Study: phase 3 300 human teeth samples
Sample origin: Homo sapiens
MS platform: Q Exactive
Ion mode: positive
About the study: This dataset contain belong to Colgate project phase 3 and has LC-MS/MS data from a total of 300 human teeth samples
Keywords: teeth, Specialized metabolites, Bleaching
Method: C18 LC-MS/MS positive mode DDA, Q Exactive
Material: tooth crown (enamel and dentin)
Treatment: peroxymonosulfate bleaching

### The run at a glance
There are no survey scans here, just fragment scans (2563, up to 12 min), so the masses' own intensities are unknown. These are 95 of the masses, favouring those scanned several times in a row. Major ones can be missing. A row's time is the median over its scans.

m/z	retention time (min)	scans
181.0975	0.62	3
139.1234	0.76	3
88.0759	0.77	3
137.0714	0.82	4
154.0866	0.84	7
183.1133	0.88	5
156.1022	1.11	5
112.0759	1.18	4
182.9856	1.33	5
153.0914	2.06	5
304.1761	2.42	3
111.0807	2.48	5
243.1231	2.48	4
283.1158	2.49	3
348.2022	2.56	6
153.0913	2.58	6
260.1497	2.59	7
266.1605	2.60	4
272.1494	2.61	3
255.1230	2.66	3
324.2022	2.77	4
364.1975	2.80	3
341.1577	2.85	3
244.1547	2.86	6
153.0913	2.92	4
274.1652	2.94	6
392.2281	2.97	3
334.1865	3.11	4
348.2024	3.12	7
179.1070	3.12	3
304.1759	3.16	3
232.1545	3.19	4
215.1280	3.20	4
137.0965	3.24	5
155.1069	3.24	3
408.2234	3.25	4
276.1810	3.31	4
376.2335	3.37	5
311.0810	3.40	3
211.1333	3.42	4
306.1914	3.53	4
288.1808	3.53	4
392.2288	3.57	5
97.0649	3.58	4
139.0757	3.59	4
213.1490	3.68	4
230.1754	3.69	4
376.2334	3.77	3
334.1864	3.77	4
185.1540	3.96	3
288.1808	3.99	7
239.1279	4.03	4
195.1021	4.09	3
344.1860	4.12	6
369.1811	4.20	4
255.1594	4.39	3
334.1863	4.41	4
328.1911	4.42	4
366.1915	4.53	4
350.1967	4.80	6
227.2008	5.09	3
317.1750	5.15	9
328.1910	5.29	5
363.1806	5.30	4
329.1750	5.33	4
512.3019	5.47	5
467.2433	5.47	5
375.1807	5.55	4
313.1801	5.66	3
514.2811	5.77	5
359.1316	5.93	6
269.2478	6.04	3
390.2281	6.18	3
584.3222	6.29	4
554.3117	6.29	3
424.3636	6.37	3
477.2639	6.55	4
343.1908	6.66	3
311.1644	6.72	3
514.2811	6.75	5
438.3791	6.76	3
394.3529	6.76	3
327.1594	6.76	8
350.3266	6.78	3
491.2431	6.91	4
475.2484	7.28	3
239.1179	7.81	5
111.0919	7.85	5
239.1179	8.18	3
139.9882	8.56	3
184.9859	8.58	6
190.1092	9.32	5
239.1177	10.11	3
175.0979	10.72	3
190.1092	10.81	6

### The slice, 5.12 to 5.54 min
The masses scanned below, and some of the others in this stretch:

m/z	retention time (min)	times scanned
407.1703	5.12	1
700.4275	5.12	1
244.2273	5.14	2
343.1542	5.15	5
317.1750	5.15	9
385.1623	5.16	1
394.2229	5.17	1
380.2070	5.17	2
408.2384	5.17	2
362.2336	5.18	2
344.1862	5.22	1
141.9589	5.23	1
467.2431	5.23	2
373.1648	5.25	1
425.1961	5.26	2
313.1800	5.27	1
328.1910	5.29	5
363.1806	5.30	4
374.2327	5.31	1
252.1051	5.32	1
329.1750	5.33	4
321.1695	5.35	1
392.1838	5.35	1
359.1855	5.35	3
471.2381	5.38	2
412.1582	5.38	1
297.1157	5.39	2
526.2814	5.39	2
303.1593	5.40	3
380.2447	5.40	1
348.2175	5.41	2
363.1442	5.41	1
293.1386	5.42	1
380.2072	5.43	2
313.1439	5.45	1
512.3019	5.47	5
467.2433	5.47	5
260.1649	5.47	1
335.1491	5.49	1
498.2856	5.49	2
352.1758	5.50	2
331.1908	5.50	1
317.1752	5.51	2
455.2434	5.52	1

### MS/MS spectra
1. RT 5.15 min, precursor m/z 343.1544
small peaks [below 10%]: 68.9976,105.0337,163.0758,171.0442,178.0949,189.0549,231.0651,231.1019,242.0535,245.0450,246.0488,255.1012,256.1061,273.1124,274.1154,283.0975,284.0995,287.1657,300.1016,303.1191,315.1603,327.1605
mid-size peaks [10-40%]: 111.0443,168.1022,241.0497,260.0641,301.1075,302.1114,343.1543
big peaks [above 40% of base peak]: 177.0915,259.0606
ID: Likely formula C20H22O5 ([M+H]+, ion C20H23O5+).
Peaks:
  68.9976 C3HO2+
  105.0337 C7H5O+
  111.0443 C6H7O2+
  163.0758 C10H11O2+
  177.0915 C11H13O2+
  189.0549 C11H9O3+
  241.0497 C14H9O4+
  245.0450 C13H9O5+ (loss of C7H14)
  259.0606 C14H11O5+ (loss of C6H12)
  273.1124 C16H17O4+ (loss of C4H6O)
  283.0975 C17H15O4+ (loss of C3H8O)
  301.1075 C17H17O5+ (loss of C3H6)
  315.1603 C19H23O4+ (loss of CO)
  343.1543 precursor

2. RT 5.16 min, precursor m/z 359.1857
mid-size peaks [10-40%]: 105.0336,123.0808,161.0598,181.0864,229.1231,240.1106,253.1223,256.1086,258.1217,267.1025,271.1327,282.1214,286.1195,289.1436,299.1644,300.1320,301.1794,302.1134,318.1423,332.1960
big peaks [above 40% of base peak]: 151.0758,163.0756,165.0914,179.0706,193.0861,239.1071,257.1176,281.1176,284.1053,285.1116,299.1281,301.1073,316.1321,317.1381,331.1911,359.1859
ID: Ion formula C21H27O5+; adduct and structure open.
Peaks:
  105.0336 C7H5O+
  151.0758 C9H11O2+
  161.0598 C10H9O2+
  163.0756 C10H11O2+
  165.0914 C10H13O2+
  179.0706 C10H11O3+
  181.0864 C10H13O3+
  193.0861 C11H13O3+
  229.1231 C15H17O2+
  239.1071 C16H15O2+
  253.1223 C17H17O2+
  257.1176 C16H17O3+
  271.1327 C17H19O3+ (loss of C4H8O2)
  281.1176 C18H17O3+
  284.1053 C17H16O4+•
  285.1116 C17H17O4+ (loss of C4H10O)
  286.1195 C17H18O4+•
  289.1436 C17H21O4+ (loss of C4H6O)
  299.1281 C18H19O4+ (loss of C3H8O)
  299.1644 C19H23O3+ (loss of C2H4O2)
  301.1073 C17H17O5+ (loss of C4H10)
  301.1794 C19H25O3+ (loss of C2H2O2)
  316.1321 C18H20O5+•
  317.1381 C18H21O5+ (loss of C3H6)
  331.1911 C20H27O4+ (loss of CO)
  359.1859 precursor

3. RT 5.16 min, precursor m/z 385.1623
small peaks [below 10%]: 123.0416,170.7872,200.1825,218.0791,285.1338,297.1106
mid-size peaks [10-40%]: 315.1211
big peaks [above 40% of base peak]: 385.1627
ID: Best ion formula, uncertain: C20H26NaO6+.
Possible structures for C20H26O6 [M+Na]+ (probability):
  C=C1C(=O)OC2C=C(C)C(=O)C3OC3C(C)(C)CC(OC(=O)C(C)C)C12: 0.10
  C=C1C(=O)OC2C=C(C)C(=O)C=CC(C)(OC)CC(OC(=O)C(C)C)C12: 0.06
  C=C1C(=O)CC2C(=C)C(=O)OC2C=C(COC(=O)C(C)C)CCC1OC: 0.06
  other: 0.78
Peaks:
  123.0416 C5H8NaO2+
  285.1338 C14H21O6+
  297.1106 C16H18NaO4+ (loss of C4H8O2)
  315.1211 C16H20NaO5+ (loss of C4H6O)
  385.1627 precursor

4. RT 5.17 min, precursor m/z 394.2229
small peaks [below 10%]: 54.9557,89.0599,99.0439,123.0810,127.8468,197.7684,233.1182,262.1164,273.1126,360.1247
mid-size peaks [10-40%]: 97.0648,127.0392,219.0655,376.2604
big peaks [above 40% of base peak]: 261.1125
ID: Likely formula C21H28O6 ([M+NH4]+, ion C21H32NO6+).
Peaks:
  97.0648 C6H9O+
  99.0439 C5H7O2+
  127.0392 C6H7O3+
  219.0655 C12H11O4+
  233.1182 C14H17O3+
  261.1125 C15H17O4+

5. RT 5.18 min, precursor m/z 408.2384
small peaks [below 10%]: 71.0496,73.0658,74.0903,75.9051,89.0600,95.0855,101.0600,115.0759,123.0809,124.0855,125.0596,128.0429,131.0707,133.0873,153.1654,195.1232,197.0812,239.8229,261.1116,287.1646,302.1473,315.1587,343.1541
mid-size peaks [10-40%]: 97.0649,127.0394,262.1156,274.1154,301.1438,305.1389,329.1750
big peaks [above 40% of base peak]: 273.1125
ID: Best ion formula, uncertain: C22H34NO6+. Some main peaks are unassigned, so the spectrum may be mixed.

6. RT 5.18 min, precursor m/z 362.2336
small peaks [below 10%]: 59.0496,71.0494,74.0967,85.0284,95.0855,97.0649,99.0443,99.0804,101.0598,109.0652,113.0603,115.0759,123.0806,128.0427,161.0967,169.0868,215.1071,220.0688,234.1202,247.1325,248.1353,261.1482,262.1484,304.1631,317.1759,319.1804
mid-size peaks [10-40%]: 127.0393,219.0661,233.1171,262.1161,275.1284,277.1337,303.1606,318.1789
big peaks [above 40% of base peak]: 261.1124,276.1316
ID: Best ion formula, uncertain: C21H32NO4+. This spectrum alone may not be enough to confirm it.
Peaks:
  59.0496 C3H7O+
  71.0494 C4H7O+
  95.0855 C7H11+
  97.0649 C6H9O+
  99.0443 C5H7O2+
  101.0598 C5H9O2+
  113.0603 C6H9O2+
  115.0759 C6H11O2+
  127.0393 C6H7O3+
  215.1071 C14H15O2+
  219.0661 C12H11O4+
  233.1171 C14H17O3+
  261.1124 C15H17O4+
  261.1482 C16H21O3+
  275.1284 C16H19O4+ (loss of C5H13N)
  303.1606 C18H23O4+ (loss of C3H9N)
  317.1759 C19H25O4+ (loss of C2H7N)

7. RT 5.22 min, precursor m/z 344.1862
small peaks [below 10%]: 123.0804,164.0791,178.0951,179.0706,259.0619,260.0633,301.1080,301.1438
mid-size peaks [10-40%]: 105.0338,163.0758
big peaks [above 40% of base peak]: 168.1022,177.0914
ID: Best ion formula, uncertain: C20H26NO4+.
Peaks:
  105.0338 C7H5O+
  163.0758 C10H11O2+
  168.1022 C9H14NO2+
  177.0914 C11H13O2+
  179.0706 C10H11O3+
  301.1438 C18H21O4+ (loss of C2H5N)

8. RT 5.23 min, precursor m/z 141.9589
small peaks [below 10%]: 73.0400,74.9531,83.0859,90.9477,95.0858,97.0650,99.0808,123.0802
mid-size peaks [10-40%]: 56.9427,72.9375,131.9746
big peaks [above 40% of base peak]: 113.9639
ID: Likely inorganic or metal-containing ion.

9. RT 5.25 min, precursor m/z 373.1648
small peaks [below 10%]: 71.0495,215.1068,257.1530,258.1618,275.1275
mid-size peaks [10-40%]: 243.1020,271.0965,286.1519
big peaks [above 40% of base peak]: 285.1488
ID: Best ion formula, uncertain: C21H25O6+.
Peaks:
  215.1068 C14H15O2+
  243.1020 C15H15O3+
  271.0965 C16H15O4+
  275.1275 C16H19O4+ (loss of C5H6O2)
  285.1488 C18H21O3+ (loss of C3H4O3)

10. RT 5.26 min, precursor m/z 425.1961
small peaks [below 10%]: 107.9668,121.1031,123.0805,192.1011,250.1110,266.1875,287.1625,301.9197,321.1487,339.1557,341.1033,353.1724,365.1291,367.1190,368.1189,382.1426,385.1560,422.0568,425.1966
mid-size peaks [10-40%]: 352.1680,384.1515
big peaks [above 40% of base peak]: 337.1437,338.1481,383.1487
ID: Best ion formula, uncertain: C25H29O6+.
Peaks:
  321.1487 C21H21O3+
  337.1437 C21H21O4+ (loss of C4H8O2)
  352.1680 C22H24O4+•
  367.1190 C21H19O6+ (loss of C4H10)
  383.1487 C22H23O6+ (loss of C3H6)
  425.1966 precursor

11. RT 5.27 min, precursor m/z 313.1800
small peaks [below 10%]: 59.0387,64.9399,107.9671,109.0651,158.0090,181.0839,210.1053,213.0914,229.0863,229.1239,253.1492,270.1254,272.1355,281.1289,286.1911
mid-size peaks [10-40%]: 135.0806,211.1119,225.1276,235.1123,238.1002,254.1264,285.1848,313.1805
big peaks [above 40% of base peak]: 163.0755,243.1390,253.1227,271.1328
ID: Ion formula C20H25O3+; adduct and structure open.
Peaks:
  109.0651 C7H9O+
  135.0806 C9H11O+
  163.0755 C10H11O2+
  211.1119 C15H15O+
  213.0914 C14H13O2+
  225.1276 C16H17O+ (loss of C4H8O2)
  229.0863 C14H13O3+ (loss of C6H12)
  229.1239 C15H17O2+ (loss of C5H8O)
  235.1123 C17H15O+
  238.1002 C16H14O2+•
  243.1390 C16H19O2+ (loss of C4H6O)
  253.1227 C17H17O2+ (loss of C3H8O)
  271.1328 C17H19O3+ (loss of C3H6)
  285.1848 C19H25O2+ (loss of CO)
  313.1805 precursor

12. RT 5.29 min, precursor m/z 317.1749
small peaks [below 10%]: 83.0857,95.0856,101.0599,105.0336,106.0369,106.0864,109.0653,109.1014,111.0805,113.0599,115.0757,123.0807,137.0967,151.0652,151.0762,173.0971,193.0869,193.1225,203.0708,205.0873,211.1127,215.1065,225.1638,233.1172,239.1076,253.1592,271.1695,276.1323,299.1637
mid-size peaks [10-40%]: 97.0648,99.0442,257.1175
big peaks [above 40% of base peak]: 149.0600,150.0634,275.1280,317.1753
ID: Likely formula C19H24O4 ([M+H]+, ion C19H25O4+).
Peaks:
  83.0857 C6H11+
  95.0856 C7H11+
  97.0648 C6H9O+
  99.0442 C5H7O2+
  101.0599 C5H9O2+
  105.0336 C7H5O+
  109.0653 C7H9O+
  109.1014 C8H13+
  111.0805 C7H11O+
  113.0599 C6H9O2+
  115.0757 C6H11O2+
  137.0967 C9H13O+
  149.0600 C9H9O2+
  151.0762 C9H11O2+
  173.0971 C12H13O+
  193.0869 C11H13O3+
  193.1225 C12H17O2+
  203.0708 C12H11O3+
  205.0873 C12H13O3+
  211.1127 C15H15O+
  215.1065 C14H15O2+
  225.1638 C17H21+ (loss of C2H4O4)
  233.1172 C14H17O3+ (loss of C5H8O)
  239.1076 C16H15O2+
  253.1592 C18H21O+ (loss of CH2O2 + H2O)
  257.1175 C16H17O3+ (loss of C3H8O)
  271.1695 C18H23O2+ (loss of CH2O2)
  275.1280 C16H19O4+ (loss of C3H6)
  299.1637 C19H23O3+ (loss of H2O)
  317.1753 precursor

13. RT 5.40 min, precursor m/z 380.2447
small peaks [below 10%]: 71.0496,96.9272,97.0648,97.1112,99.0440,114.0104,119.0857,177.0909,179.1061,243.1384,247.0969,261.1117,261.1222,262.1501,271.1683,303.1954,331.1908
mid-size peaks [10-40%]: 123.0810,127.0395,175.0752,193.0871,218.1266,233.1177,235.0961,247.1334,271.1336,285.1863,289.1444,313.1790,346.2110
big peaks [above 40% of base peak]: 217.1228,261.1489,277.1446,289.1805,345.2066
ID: Likely formula C21H30O5 ([M+NH4]+, ion C21H34NO5+).
Peaks:
  71.0496 C4H7O+
  97.0648 C6H9O+
  99.0440 C5H7O2+
  119.0857 C9H11+
  127.0395 C6H7O3+
  175.0752 C11H11O2+
  177.0909 C11H13O2+
  193.0871 C11H13O3+
  217.1228 C14H17O2+
  233.1177 C14H17O3+
  235.0961 C13H15O4+
  247.1334 C15H19O3+
  261.1489 C16H21O3+
  277.1446 C16H21O4+
  285.1863 C19H25O2+
  289.1805 C18H25O3+ (loss of C3H9NO2)
  303.1954 C19H27O3+ (loss of C2H7NO2)
  331.1908 C20H27O4+
  345.2066 C21H29O4+ (loss of H2O + NH3)

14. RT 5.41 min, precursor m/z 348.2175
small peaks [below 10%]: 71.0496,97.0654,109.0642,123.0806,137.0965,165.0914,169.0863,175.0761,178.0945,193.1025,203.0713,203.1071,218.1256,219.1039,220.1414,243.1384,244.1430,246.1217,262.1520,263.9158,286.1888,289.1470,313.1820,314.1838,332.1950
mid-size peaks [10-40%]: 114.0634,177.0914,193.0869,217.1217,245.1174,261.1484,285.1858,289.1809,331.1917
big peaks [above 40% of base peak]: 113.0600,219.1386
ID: Likely formula C20H26O4 ([M+NH4]+, ion C20H30NO4+).
Peaks:
  71.0496 C4H7O+
  113.0600 C6H9O2+
  165.0914 C10H13O2+
  169.0863 C9H13O3+
  175.0761 C11H11O2+
  177.0914 C11H13O2+
  193.0869 C11H13O3+
  203.0713 C12H11O3+
  203.1071 C13H15O2+
  219.1386 C14H19O2+
  243.1384 C16H19O2+
  245.1174 C15H17O3+
  261.1484 C16H21O3+ (loss of C4H9NO)
  285.1858 C19H25O2+ (loss of CH5NO2)
  289.1809 C18H25O3+ (loss of C2H5NO)
  331.1917 C20H27O4+ (loss of NH3)

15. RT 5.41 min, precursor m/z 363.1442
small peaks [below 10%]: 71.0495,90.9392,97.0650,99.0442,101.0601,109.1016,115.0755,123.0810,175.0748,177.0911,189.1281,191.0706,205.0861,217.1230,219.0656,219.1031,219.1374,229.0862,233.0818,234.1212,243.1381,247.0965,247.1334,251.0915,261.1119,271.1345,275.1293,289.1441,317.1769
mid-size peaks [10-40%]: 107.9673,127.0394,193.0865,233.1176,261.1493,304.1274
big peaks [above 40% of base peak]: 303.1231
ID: Likely formula C19H22O7 ([M+H]+, ion C19H23O7+).
Peaks:
  71.0495 C4H7O+
  97.0650 C6H9O+
  99.0442 C5H7O2+
  101.0601 C5H9O2+
  127.0394 C6H7O3+
  191.0706 C11H11O3+
  193.0865 C11H13O3+
  217.1230 C14H17O2+
  219.0656 C12H11O4+
  219.1031 C13H15O3+
  233.0818 C13H13O4+
  233.1176 C14H17O3+
  247.0965 C14H15O4+
  247.1334 C15H19O3+
  251.0915 C13H15O5+
  261.1119 C15H17O4+
  261.1493 C16H21O3+
  271.1345 C17H19O3+ (loss of C2H4O4)
  289.1441 C17H21O4+ (loss of C2H2O3)
  303.1231 C17H19O5+ (loss of C2H4O2)

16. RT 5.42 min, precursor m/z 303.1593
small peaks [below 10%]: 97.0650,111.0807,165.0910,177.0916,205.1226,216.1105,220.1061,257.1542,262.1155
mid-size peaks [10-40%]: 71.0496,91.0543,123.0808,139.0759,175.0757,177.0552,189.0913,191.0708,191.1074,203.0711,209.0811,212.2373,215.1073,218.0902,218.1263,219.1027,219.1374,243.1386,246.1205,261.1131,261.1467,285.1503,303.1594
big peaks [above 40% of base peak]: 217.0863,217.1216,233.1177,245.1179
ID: Ion formula C18H23O4+; adduct and structure open.
Peaks:
  71.0496 C4H7O+
  91.0543 C7H7+
  97.0650 C6H9O+
  111.0807 C7H11O+
  139.0759 C8H11O2+
  165.0910 C10H13O2+
  175.0757 C11H11O2+
  177.0552 C10H9O3+
  177.0916 C11H13O2+
  189.0913 C12H13O2+
  191.0708 C11H11O3+
  191.1074 C12H15O2+
  203.0711 C12H11O3+
  205.1226 C13H17O2+ (loss of C5H6O2)
  209.0811 C11H13O4+ (loss of C7H10)
  215.1073 C14H15O2+ (loss of C4H8O2)
  217.0863 C13H13O3+ (loss of C5H10O)
  219.1027 C13H15O3+ (loss of C5H8O)
  233.1177 C14H17O3+ (loss of C4H6O)
  243.1386 C16H19O2+ (loss of C2H4O2)
  245.1179 C15H17O3+ (loss of C3H6O)
  257.1542 C17H21O2+ (loss of CH2O2)
  261.1131 C15H17O4+ (loss of C3H6)
  285.1503 C18H21O3+ (loss of H2O)
  303.1594 precursor

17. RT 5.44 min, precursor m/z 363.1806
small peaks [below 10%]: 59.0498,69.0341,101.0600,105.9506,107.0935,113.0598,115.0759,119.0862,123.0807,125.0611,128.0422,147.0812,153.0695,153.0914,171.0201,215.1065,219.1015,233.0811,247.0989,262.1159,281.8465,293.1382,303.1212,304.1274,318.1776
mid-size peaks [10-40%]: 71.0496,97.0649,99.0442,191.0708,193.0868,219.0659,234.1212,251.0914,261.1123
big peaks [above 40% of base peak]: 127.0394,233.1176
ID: Likely formula C20H26O6 ([M+H]+, ion C20H27O6+).
Peaks:
  59.0498 C3H7O+
  69.0341 C4H5O+
  71.0496 C4H7O+
  97.0649 C6H9O+
  99.0442 C5H7O2+
  101.0600 C5H9O2+
  113.0598 C6H9O2+
  115.0759 C6H11O2+
  127.0394 C6H7O3+
  147.0812 C10H11O+
  153.0914 C9H13O2+
  191.0708 C11H11O3+
  193.0868 C11H13O3+
  215.1065 C14H15O2+
  219.0659 C12H11O4+
  233.0811 C13H13O4+
  233.1176 C14H17O3+
  251.0914 C13H15O5+
  261.1123 C15H17O4+
  293.1382 C16H21O5+ (loss of C4H6O)

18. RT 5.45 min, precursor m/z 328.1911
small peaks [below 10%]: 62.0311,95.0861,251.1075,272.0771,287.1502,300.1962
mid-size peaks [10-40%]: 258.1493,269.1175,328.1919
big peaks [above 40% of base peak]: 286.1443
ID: Ion formula C20H26NO3+; adduct and structure open.
Peaks:
  251.1075 C17H15O2+
  258.1493 C16H20NO2+ (loss of C4H6O)
  269.1175 C17H17O3+ (loss of C3H9N)
  286.1443 C17H20NO3+ (loss of C3H6)
  300.1962 C19H26NO2+ (loss of CO)
  328.1919 precursor

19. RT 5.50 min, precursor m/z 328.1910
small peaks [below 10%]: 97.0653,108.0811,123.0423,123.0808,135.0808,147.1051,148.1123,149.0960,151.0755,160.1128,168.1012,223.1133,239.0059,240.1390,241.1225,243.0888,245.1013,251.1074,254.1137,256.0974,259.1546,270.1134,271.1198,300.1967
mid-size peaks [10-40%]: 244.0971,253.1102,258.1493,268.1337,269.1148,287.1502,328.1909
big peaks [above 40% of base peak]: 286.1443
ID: Ion formula C20H26NO3+; adduct and structure open.
Peaks:
  148.1123 C10H14N+
  240.1390 C16H18NO+ (loss of C4H8O2)
  244.0971 C14H14NO3+ (loss of C6H12)
  251.1074 C17H15O2+
  253.1102 C16H15NO2+•
  256.0974 C15H14NO3+ (loss of C5H12)
  258.1493 C16H20NO2+ (loss of C4H6O)
  268.1337 C17H18NO2+ (loss of C3H8O)
  270.1134 C16H16NO3+ (loss of C4H10)
  286.1443 C17H20NO3+ (loss of C3H6)
  300.1967 C19H26NO2+ (loss of CO)
  328.1909 precursor

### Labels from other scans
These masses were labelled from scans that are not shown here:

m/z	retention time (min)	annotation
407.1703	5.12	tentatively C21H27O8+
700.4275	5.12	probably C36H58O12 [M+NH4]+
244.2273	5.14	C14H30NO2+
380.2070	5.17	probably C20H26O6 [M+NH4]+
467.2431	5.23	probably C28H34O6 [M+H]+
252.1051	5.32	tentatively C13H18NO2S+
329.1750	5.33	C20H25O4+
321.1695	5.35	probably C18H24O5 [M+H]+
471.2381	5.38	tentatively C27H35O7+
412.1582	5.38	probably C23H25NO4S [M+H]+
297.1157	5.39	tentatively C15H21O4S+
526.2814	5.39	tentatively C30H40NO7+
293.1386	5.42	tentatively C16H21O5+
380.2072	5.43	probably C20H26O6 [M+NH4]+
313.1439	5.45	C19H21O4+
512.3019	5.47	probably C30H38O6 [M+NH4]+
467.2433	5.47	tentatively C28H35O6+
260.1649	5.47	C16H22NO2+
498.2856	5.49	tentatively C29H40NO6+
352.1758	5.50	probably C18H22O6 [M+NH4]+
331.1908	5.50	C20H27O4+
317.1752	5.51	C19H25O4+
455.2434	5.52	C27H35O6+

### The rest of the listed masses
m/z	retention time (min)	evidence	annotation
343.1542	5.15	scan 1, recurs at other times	probably C20H22O5 [M+H]+ (perhaps background, or a peak's tail)
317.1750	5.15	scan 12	probably C19H24O4 [M+H]+
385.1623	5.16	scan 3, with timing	probably [M+Na]+ of the molecule that gives 380.2070 (C20H26O6)
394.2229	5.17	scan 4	probably C21H28O6 [M+NH4]+
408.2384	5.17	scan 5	tentatively C22H34NO6+ (the spectrum may be mixed)
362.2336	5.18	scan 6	tentatively C21H32NO4+
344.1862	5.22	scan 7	tentatively C20H26NO4+
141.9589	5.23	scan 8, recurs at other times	probably an inorganic or metal-containing ion (perhaps background, or a peak's tail)
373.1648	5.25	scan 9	tentatively C21H25O6+
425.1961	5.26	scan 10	tentatively C25H29O6+
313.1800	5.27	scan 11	C20H25O3+
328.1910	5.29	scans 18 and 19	C20H26NO3+
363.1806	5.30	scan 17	probably C20H26O6 [M+H]+
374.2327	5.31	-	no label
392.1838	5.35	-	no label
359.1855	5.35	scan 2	C21H27O5+
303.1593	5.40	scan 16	C18H23O4+
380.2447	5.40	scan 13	probably C21H30O5 [M+NH4]+
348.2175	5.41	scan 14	probably C20H26O4 [M+NH4]+
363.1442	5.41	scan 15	probably C19H22O7 [M+H]+
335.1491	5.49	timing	probably [M+H]+ of the molecule that gives 352.1758 (C18H22O6)

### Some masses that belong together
- At 5.17 min, 2 masses probably come from one molecule, C20H26O6: 380.2070 [M+NH4]+ and 385.1623 [M+Na]+.
- At 5.50 min, 2 masses probably come from one molecule, C18H22O6: 352.1758 [M+NH4]+ and 335.1491 [M+H]+.